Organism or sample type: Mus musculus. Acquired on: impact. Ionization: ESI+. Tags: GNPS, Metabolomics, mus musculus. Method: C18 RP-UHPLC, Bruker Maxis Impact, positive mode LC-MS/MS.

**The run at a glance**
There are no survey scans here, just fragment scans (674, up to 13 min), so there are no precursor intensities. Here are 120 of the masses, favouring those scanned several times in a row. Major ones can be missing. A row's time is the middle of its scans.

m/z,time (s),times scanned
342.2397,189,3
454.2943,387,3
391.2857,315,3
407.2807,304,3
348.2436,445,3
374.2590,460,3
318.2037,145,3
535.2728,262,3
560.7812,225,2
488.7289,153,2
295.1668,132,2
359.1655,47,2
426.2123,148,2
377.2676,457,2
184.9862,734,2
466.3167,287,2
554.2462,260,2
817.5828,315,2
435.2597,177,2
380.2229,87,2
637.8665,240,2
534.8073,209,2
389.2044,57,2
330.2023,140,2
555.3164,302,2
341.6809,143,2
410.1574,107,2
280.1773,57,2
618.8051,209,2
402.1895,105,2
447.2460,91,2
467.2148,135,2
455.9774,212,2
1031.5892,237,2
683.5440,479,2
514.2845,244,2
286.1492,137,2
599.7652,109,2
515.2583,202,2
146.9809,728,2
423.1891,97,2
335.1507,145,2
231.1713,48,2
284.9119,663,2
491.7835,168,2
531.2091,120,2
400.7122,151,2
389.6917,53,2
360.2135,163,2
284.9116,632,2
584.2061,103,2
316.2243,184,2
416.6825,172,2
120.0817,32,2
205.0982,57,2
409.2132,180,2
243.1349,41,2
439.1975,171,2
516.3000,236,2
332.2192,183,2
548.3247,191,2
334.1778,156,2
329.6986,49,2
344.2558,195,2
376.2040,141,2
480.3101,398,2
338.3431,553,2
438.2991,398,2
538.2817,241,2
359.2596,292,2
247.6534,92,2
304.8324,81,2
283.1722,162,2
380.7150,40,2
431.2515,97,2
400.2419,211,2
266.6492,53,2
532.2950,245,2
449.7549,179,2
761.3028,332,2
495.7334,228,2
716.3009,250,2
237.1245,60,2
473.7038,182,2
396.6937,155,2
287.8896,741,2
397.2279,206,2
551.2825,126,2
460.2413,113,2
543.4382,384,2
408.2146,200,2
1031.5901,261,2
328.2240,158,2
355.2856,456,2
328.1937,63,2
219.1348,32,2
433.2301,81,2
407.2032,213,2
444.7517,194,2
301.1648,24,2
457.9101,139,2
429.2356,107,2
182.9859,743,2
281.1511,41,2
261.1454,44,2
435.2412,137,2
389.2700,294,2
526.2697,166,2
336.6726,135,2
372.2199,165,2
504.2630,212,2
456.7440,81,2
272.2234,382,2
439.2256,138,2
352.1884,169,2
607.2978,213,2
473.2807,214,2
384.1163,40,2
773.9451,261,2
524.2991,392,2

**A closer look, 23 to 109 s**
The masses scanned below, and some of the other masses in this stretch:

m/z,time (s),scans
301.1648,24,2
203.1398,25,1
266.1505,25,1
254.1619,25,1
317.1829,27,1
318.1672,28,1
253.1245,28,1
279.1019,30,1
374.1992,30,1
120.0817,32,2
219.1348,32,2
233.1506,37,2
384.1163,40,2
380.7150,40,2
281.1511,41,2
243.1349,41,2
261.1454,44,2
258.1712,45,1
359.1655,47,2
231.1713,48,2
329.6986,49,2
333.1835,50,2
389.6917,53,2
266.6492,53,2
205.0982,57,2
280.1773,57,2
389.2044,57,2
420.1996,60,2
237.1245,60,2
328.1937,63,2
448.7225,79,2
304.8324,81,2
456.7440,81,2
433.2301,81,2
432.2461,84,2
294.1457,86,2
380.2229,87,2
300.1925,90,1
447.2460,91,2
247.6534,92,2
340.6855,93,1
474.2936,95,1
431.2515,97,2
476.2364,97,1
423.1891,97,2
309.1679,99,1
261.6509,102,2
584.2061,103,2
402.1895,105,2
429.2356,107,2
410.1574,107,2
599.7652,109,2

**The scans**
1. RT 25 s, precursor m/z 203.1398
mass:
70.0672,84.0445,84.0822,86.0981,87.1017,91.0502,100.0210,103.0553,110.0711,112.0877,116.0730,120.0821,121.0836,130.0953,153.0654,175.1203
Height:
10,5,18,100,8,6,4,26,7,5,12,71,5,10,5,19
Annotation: C9H19N2O3+; most likely C9H18N2O3 as [M+H]+. No structure assigned. A better scan would help confirm this.
Structure candidates for C9H18N2O3 [M+H]+, most likely first: Ala-Ile, CCC(C)C(NC(=O)C(C)N)C(=O)O: 12%; Ala-Leu, CC(C)CC(NC(=O)C(C)N)C(=O)O: 4%; not listed: 84%
Peaks: 84.0445 = C4H6NO+; 84.0822 = C5H10N+; 91.0502 = C2H7N2O2+; 103.0553 = C8H7+

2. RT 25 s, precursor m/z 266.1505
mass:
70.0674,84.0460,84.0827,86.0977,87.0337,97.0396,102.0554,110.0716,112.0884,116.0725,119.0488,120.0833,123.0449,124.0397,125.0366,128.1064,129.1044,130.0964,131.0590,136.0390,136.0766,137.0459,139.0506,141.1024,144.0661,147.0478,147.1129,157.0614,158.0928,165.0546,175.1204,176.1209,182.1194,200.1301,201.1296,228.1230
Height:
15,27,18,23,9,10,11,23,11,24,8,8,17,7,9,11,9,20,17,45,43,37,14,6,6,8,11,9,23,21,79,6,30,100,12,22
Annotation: Fragments with one fitting formula: 158.0928 C6H12N3O2+, 157.0614 C6H9N2O3+, 147.1129 C6H15N2O2+, 144.0661 C6H10NO3+, 139.0506 C6H7N2O2+, 123.0449 C7H7O2+, 110.0716 C5H8N3+, 102.0554 C4H8NO2+, 97.0396 C4H5N2O+, 86.0977 C5H12N+. Often a marker: 110.0716 (histidine immonium), 86.0977 (leucine or isoleucine immonium); isomers are possible.

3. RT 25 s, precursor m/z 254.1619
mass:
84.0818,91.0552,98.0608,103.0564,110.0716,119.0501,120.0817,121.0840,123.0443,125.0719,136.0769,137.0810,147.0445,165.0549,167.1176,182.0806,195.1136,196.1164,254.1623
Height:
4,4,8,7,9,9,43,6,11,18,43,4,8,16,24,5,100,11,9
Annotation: Tentatively Verpacamide A, NC(N)=NCCCC1NC(=O)C2CCCN2C1=O or a related isomer (C11H19N5O2, [M+H]+).
Peaks: 84.0818 = C5H10N+; 91.0552 = C7H7+; 98.0608 = C5H8NO+; 110.0716 = C5H8N3+; 119.0501 = C8H7O+; 123.0443 = C7H7O2+; 125.0719 = C6H9N2O+; 165.0549 = C7H7N3O2+•; 167.1176 = C7H13N5+•; 195.1136 = C10H15N2O2+ (CH5N3 lost); 254.1623 = C11H20N5O2+ precursor

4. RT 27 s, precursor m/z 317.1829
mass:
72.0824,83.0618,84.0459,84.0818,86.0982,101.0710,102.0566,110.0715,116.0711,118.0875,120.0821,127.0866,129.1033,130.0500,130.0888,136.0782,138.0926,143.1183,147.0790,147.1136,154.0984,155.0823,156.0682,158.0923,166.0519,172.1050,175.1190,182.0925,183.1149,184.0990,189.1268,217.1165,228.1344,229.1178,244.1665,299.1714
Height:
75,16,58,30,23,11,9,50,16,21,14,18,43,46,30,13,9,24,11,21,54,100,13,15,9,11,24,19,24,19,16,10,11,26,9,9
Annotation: Tentatively Gln-Ala-Val, CC(NC(=O)C(N)CCC(N)=O)C(=O)NC(C(=O)O)C(C)C or a related isomer (C13H24N4O5, [M+H]+).
Peaks: 84.0818 = C5H10N+; 101.0710 = C4H9N2O+; 110.0715 = C5H8N3+; 116.0711 = C5H10NO2+; 118.0875 = C5H12NO2+; 127.0866 = C6H11N2O+; 130.0500 = C5H8NO3+; 138.0926 = C8H12NO+; 143.1183 = C7H15N2O+; 147.0790 = C8H9N3+•; 147.1136 = C6H15N2O2+; 154.0984 = C7H12N3O+; 155.0823 = C7H11N2O2+; 156.0682 = C10H8N2+•; 158.0923 = C6H12N3O2+; 175.1190 = C6H15N4O2+; 182.0925 = C8H12N3O2+; 189.1268 = C11H15N3+•; 228.1344 = C10H18N3O3+ (C3H7NO2 lost); 244.1665 = C11H22N3O3+ (C2H3NO2 lost); 299.1714 = C13H23N4O4+ (H2O lost)

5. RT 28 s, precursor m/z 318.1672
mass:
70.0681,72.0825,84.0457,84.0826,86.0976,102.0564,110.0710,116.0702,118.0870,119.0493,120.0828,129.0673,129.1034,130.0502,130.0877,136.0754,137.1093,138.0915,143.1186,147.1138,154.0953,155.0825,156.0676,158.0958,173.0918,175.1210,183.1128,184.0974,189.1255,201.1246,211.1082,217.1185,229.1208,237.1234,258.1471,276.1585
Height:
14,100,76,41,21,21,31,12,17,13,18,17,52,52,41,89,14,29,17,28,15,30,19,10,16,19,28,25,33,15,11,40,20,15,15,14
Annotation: C13H24N3O6+; most likely C13H23N3O6 as [M+H]+. No structure assigned.
Peaks: 84.0457 = C4H6NO+; 86.0976 = C5H12N+; 102.0564 = C4H8NO2+; 110.0710 = C5H8N3+; 118.0870 = C5H12NO2+; 119.0493 = C8H7O+; 129.0673 = C5H9N2O2+; 130.0502 = C5H8NO3+; 130.0877 = C6H12NO2+; 138.0915 = C8H12NO+; 143.1186 = C7H15N2O+; 147.1138 = C6H15N2O2+; 155.0825 = C7H11N2O2+; 183.1128 = C9H15N2O2+; 184.0974 = C9H14NO3+; 201.1246 = C9H17N2O3+; 211.1082 = C10H15N2O3+; 217.1185 = C9H17N2O4+; 237.1234 = C12H17N2O3+; 258.1471 = C11H20N3O4+ (C2H4O2 lost)

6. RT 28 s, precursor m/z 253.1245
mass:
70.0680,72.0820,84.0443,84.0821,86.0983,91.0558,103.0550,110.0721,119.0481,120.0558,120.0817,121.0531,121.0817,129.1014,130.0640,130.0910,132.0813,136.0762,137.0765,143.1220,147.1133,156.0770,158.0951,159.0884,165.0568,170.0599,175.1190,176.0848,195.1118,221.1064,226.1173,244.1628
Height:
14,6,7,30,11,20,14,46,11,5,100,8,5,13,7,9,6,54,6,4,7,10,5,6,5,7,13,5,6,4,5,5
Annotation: Fragments with one fitting formula: 120.0558 C6H6N3+, 103.0550 C8H7+, 84.0821 C5H10N+, 72.0820 C4H10N+. Often a marker: 84.0821 (lysine or pipecolate immonium); isomers are possible.

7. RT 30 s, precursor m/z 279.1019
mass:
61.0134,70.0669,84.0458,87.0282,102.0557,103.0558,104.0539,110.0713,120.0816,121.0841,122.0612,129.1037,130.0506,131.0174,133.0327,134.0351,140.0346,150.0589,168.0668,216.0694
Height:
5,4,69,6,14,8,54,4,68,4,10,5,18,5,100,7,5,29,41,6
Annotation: [M+H]+ of C10H18N2O5S, probably gamma-Glutamylmethionine, CSCCC(NC(=O)CCC(N)C(=O)O)C(=O)O. Class: Carboxylic acids and derivatives.
Structure candidates for C10H18N2O5S [M+H]+, most likely first: gamma-Glutamylmethionine, CSCCC(NC(=O)CCC(N)C(=O)O)C(=O)O: 78%; not listed: 22%
Peaks: 84.0458 = C4H6NO+; 102.0557 = C4H8NO2+ from *CCC(N)C(=O)O; 104.0539 = C4H10NS+; 122.0612 = C7H8NO+; 130.0506 = C5H8NO3+ from *C(=O)CCC(N)C(=O)O; 131.0174 = C5H7O2S+; 133.0327 = C5H9O2S+ from *C(CCSC)C(=O)O; 140.0346 = C6H6NO3+; 150.0589 = C5H12NO2S+ from *NC(CCSC)C(=O)O; 168.0668 = C8H10NO3+; 216.0694 = C9H14NO3S+ (CH5NO2 lost)

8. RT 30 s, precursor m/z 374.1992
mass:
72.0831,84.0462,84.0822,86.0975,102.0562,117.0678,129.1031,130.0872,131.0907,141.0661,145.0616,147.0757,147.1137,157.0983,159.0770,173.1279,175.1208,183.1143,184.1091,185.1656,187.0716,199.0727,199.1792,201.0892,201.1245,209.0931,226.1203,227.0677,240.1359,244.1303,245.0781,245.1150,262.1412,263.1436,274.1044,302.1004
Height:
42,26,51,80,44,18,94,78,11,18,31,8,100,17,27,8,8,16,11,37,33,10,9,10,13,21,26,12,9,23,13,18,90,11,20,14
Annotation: Fragments with one fitting formula: 159.0770 C6H11N2O3+, 147.1137 C6H15N2O2+, 145.0616 C5H9N2O3+, 141.0661 C6H9N2O2+, 130.0872 C6H12NO2+, 102.0562 C4H8NO2+, 86.0975 C5H12N+. Often a marker: 86.0975 (leucine or isoleucine immonium); isomers are possible.

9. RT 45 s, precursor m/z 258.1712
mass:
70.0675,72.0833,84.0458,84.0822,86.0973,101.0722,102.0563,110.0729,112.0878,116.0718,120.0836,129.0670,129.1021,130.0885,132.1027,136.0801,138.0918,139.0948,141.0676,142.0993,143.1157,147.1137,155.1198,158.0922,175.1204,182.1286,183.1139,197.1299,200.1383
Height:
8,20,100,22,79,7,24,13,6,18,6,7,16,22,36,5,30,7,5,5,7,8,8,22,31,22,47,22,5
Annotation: Ion formula probably C13H24NO4+. The call may need more than this one scan.
Structure candidates for C13H23NO4 [M+H]+, most likely first: 4-oxo-4-(2,2,6,6-tetramethylpiperidin-4-yl)oxybutanoic acid, CC1(C)CC(OC(=O)CCC(=O)O)CC(C)(C)N1: 26%; not listed: 74%
Peaks: 84.0458 = C4H6NO+; 84.0822 = C5H10N+; 86.0973 = C5H12N+; 102.0563 = C4H8NO2+; 116.0718 = C5H10NO2+; 132.1027 = C6H14NO2+; 138.0918 = C8H12NO+

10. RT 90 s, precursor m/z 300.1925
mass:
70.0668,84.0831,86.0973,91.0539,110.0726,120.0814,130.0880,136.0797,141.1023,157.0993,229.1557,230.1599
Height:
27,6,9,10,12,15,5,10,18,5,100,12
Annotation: C14H26N3O4+; most likely C14H25N3O4 as [M+H]+. No structure assigned.
Structure candidates for C14H25N3O4 [M+H]+, most likely first: Ala-Pro-Ile, CCC(C)C(NC(=O)C1CCCN1C(=O)C(C)N)C(=O)O: 48%; Ala-Pro-Leu, CC(C)CC(NC(=O)C1CCCN1C(=O)C(C)N)C(=O)O: 12%; not listed: 40%
Peaks: 86.0973 = C5H12N+; 91.0539 = C7H7+; 110.0726 = C5H8N3+; 141.1023 = C7H13N2O+; 229.1557 = C11H21N2O3+ (C3H5NO lost)

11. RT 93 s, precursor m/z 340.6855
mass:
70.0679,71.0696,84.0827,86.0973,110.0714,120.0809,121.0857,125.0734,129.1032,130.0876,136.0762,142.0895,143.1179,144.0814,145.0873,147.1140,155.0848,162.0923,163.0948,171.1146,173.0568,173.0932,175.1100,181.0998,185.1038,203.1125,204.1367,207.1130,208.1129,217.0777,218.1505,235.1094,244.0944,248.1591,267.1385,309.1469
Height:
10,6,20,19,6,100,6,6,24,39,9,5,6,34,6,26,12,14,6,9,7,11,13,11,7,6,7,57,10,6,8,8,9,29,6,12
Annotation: Fragments with one fitting formula: 130.0876 C6H12NO2+, 110.0714 C5H8N3+, 86.0973 C5H12N+. Often a marker: 86.0973 (leucine or isoleucine immonium); isomers are possible.

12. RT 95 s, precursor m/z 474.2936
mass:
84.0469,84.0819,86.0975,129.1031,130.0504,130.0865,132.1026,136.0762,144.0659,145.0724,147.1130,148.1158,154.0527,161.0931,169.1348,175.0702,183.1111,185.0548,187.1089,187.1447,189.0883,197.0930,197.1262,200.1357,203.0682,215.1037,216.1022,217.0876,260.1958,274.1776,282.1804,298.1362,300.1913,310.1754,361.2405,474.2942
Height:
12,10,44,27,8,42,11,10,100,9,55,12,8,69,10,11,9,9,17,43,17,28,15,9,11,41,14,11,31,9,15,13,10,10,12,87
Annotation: C21H40N5O7+; most likely C21H39N5O7 as [M+H]+. No structure assigned. A better scan would help confirm this.
Peaks: 84.0819 = C5H10N+; 86.0975 = C5H12N+; 130.0504 = C5H8NO3+; 130.0865 = C6H12NO2+; 132.1026 = C6H14NO2+; 144.0659 = C6H10NO3+; 145.0724 = C4H9N4O2+; 147.1130 = C6H15N2O2+; 161.0931 = C6H13N2O3+; 169.1348 = C9H17N2O+; 187.1089 = C8H15N2O3+; 187.1447 = C9H19N2O2+; 189.0883 = C7H13N2O4+; 197.0930 = C9H13N2O3+; 197.1262 = C5H17N4O4+; 203.0682 = C7H11N2O5+; 215.1037 = C9H15N2O4+; 216.1022 = C13H14NO2+; 217.0876 = C13H13O3+; 274.1776 = C12H24N3O4+; 298.1362 = C8H20N5O7+; 474.2942 = C21H40N5O7+ precursor

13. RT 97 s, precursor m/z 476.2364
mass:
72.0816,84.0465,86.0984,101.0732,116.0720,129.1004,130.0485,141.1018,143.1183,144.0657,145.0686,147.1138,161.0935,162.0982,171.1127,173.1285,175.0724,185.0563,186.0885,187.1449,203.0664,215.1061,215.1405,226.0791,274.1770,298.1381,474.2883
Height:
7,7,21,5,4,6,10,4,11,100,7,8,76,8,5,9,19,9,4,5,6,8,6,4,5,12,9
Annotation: Ion formula probably C19H34N5O9+. The call may need more than this one scan.
Peaks: 72.0816 = C4H10N+; 116.0720 = C5H10NO2+; 143.1183 = C7H15N2O+; 144.0657 = C6H10NO3+; 147.1138 = C6H15N2O2+; 161.0935 = C6H13N2O3+; 173.1285 = C8H17N2O2+; 175.0724 = C6H11N2O4+; 185.0563 = C7H9N2O4+; 186.0885 = C7H12N3O3+; 187.1449 = C9H19N2O2+; 203.0664 = C7H11N2O5+; 215.1405 = C10H19N2O3+; 274.1770 = C12H24N3O4+; 298.1381 = C8H20N5O7+

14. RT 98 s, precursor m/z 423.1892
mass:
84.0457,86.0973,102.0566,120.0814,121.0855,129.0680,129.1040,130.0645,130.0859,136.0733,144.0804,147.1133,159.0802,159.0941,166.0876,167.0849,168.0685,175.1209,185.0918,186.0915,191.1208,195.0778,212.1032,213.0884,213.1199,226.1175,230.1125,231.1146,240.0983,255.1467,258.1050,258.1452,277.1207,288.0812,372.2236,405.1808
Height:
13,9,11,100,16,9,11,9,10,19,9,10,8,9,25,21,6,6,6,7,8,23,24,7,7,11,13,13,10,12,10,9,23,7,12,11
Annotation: C19H27N4O7+; most likely C19H26N4O7 as [M+H]+. No structure assigned.
Structure candidates for C19H26N4O7 [M+H]+, most likely first: Glu-Gln-Phe, NC(=O)CCC(NC(=O)C(N)CCC(=O)O)C(=O)NC(Cc1ccccc1)C(=O)O: 15%; Gln-Glu-Phe, NC(=O)CCC(N)C(=O)NC(CCC(=O)O)C(=O)NC(Cc1ccccc1)C(=O)O: 9%; not listed: 76%
Peaks: 84.0457 = C4H6NO+; 86.0973 = C5H12N+; 147.1133 = C6H15N2O2+; 166.0876 = C9H12NO2+; 186.0915 = C12H12NO+; 195.0778 = C9H11N2O3+; 212.1032 = C9H14N3O3+; 213.0884 = C9H13N2O4+; 213.1199 = C5H17N4O5+; 231.1146 = C13H15N2O2+; 240.0983 = C10H14N3O4+; 255.1467 = C11H19N4O3+; 258.1050 = C17H12N3+; 258.1452 = C11H20N3O4+; 277.1207 = C14H17N2O4+; 405.1808 = C19H25N4O6+ (H2O lost)

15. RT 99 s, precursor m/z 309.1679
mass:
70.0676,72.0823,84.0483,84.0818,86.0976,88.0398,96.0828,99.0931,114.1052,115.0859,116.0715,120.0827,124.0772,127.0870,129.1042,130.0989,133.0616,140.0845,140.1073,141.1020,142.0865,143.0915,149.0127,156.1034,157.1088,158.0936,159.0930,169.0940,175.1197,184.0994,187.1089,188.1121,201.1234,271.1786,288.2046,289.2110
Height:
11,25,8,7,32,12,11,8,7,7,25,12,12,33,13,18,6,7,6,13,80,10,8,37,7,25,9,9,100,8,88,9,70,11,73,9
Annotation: Ion formula probably C12H25N2O7+. The call may need more than this one scan.
Structure candidates for C12H24N2O7 [M+H]+, most likely first: fructosyl-lysine, NC(CCCCNCC(=O)C(O)C(O)C(O)CO)C(=O)O: 35%; not listed: 65%
Peaks: 84.0818 = C5H10N+; 86.0976 = C5H12N+; 88.0398 = C3H6NO2+; 99.0931 = C5H11N2+; 116.0715 = C5H10NO2+; 124.0772 = C7H10NO+; 127.0870 = C6H11N2O+; 133.0616 = C4H9N2O3+; 140.1073 = C8H14NO+; 141.1020 = C7H13N2O+; 142.0865 = C7H12NO2+; 156.1034 = C8H14NO2+; 159.0930 = C10H11N2+; 187.1089 = C8H15N2O3+; 201.1234 = C9H17N2O3+

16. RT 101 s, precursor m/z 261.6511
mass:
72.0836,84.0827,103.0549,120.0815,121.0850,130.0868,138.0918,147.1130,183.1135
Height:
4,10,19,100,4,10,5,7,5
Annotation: Unassigned.

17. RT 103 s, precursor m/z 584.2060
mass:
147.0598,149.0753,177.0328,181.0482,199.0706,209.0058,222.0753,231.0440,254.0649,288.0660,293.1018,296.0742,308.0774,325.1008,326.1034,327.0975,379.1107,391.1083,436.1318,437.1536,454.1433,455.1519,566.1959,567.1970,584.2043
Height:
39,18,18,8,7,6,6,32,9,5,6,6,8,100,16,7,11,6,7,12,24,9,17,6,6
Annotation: Ion formula probably C21H38N5O10S2+.
Peaks: 147.0598 = C5H11N2OS+; 149.0753 = C5H13N2OS+; 181.0482 = C5H13N2OS2+; 391.1083 = C16H23O9S+; 566.1959 = C21H36N5O9S2+ (H2O lost); 584.2043 = C21H38N5O10S2+ precursor

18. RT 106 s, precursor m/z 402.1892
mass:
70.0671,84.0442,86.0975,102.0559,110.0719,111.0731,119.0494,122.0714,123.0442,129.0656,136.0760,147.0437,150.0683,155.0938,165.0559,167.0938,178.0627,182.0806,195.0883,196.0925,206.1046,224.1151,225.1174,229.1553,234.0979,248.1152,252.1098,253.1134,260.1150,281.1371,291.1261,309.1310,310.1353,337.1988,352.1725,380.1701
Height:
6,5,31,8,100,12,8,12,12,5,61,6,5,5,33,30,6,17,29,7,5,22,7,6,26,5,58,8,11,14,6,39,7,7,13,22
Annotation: Fragments with one fitting formula: 129.0656 C5H9N2O2+, 122.0714 C6H8N3+, 102.0559 C4H8NO2+, 86.0975 C5H12N+. Often a marker: 86.0975 (leucine or isoleucine immonium); isomers are possible. Candidate ion formulas, none certain: C17H28N3O8+ 0.08.

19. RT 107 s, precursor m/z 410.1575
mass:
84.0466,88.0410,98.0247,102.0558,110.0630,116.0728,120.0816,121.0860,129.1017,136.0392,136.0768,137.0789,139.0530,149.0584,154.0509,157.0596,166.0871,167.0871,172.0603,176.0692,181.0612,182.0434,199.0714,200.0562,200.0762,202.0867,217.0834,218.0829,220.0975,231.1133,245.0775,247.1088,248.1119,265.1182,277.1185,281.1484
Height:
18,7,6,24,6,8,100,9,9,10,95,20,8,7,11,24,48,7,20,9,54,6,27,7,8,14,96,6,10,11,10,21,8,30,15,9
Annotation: Tentatively Asp-Glu-Phe, NC(CC(=O)O)C(=O)NC(CCC(=O)O)C(=O)NC(Cc1ccccc1)C(=O)O or a related isomer (C18H23N3O8, [M+H]+).
Peaks: 98.0247 = C4H4NO2+; 102.0558 = C4H8NO2+; 136.0392 = C7H6NO2+; 154.0509 = C7H8NO3+; 166.0871 = C9H12NO2+; 167.0871 = C13H11+; 172.0603 = C7H10NO4+; 181.0612 = C8H9N2O3+; 199.0714 = C8H11N2O4+; 200.0562 = C8H10NO5+; 202.0867 = C12H12NO2+; 217.0834 = C8H13N2O5+; 218.0829 = C12H12NO3+; 220.0975 = C12H14NO3+; 231.1133 = C13H15N2O2+; 245.0775 = C9H13N2O6+; 247.1088 = C13H15N2O3+; 265.1182 = C13H17N2O4+; 277.1185 = C14H17N2O4+

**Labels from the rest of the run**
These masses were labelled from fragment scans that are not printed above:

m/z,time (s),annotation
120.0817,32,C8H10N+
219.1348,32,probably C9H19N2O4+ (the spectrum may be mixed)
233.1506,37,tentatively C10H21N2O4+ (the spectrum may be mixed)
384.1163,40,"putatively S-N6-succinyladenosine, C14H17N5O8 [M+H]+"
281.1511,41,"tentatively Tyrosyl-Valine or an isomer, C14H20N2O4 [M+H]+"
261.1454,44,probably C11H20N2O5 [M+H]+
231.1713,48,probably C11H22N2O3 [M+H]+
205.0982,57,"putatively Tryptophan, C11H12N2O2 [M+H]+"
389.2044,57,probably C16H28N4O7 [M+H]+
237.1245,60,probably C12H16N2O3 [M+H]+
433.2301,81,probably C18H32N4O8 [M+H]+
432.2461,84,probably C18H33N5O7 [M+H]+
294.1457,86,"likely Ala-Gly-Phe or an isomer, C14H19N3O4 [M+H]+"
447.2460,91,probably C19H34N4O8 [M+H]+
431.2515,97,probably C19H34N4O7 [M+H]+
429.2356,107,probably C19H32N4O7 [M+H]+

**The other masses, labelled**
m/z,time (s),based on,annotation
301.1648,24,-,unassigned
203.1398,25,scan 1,probably C9H18N2O3 [M+H]+
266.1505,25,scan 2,unassigned
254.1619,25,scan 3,"tentatively Verpacamide A or an isomer, C11H19N5O2 [M+H]+"
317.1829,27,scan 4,"tentatively Gln-Ala-Val or an isomer, C13H24N4O5 [M+H]+"
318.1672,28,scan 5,probably C13H23N3O6 [M+H]+
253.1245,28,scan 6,unassigned
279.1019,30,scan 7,"likely gamma-Glutamylmethionine, C10H18N2O5S [M+H]+"
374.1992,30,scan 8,unassigned
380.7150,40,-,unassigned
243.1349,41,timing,probably [M+H-H2O]+ of the molecule that gives 261.1454 (C11H20N2O5)
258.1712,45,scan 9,tentatively C13H24NO4+
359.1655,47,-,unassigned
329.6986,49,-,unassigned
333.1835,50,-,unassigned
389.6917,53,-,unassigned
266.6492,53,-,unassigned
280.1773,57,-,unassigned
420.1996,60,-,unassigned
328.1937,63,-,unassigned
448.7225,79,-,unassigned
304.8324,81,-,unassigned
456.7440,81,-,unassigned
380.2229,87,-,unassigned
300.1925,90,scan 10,probably C14H25N3O4 [M+H]+
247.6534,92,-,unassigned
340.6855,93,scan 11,unassigned
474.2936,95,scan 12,probably C21H39N5O7 [M+H]+
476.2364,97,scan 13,tentatively C19H34N5O9+
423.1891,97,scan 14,probably C19H26N4O7 [M+H]+
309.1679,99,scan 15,tentatively C12H25N2O7+
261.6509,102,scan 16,unassigned
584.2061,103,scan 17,tentatively C21H38N5O10S2+
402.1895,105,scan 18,unassigned
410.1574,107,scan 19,"tentatively Asp-Glu-Phe or an isomer, C18H23N3O8 [M+H]+"
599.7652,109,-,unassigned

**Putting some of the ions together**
- At 44 s, 2 masses probably come from one molecule, C11H20N2O5: 261.1454 [M+H]+ and 243.1349 [M+H-H2O]+.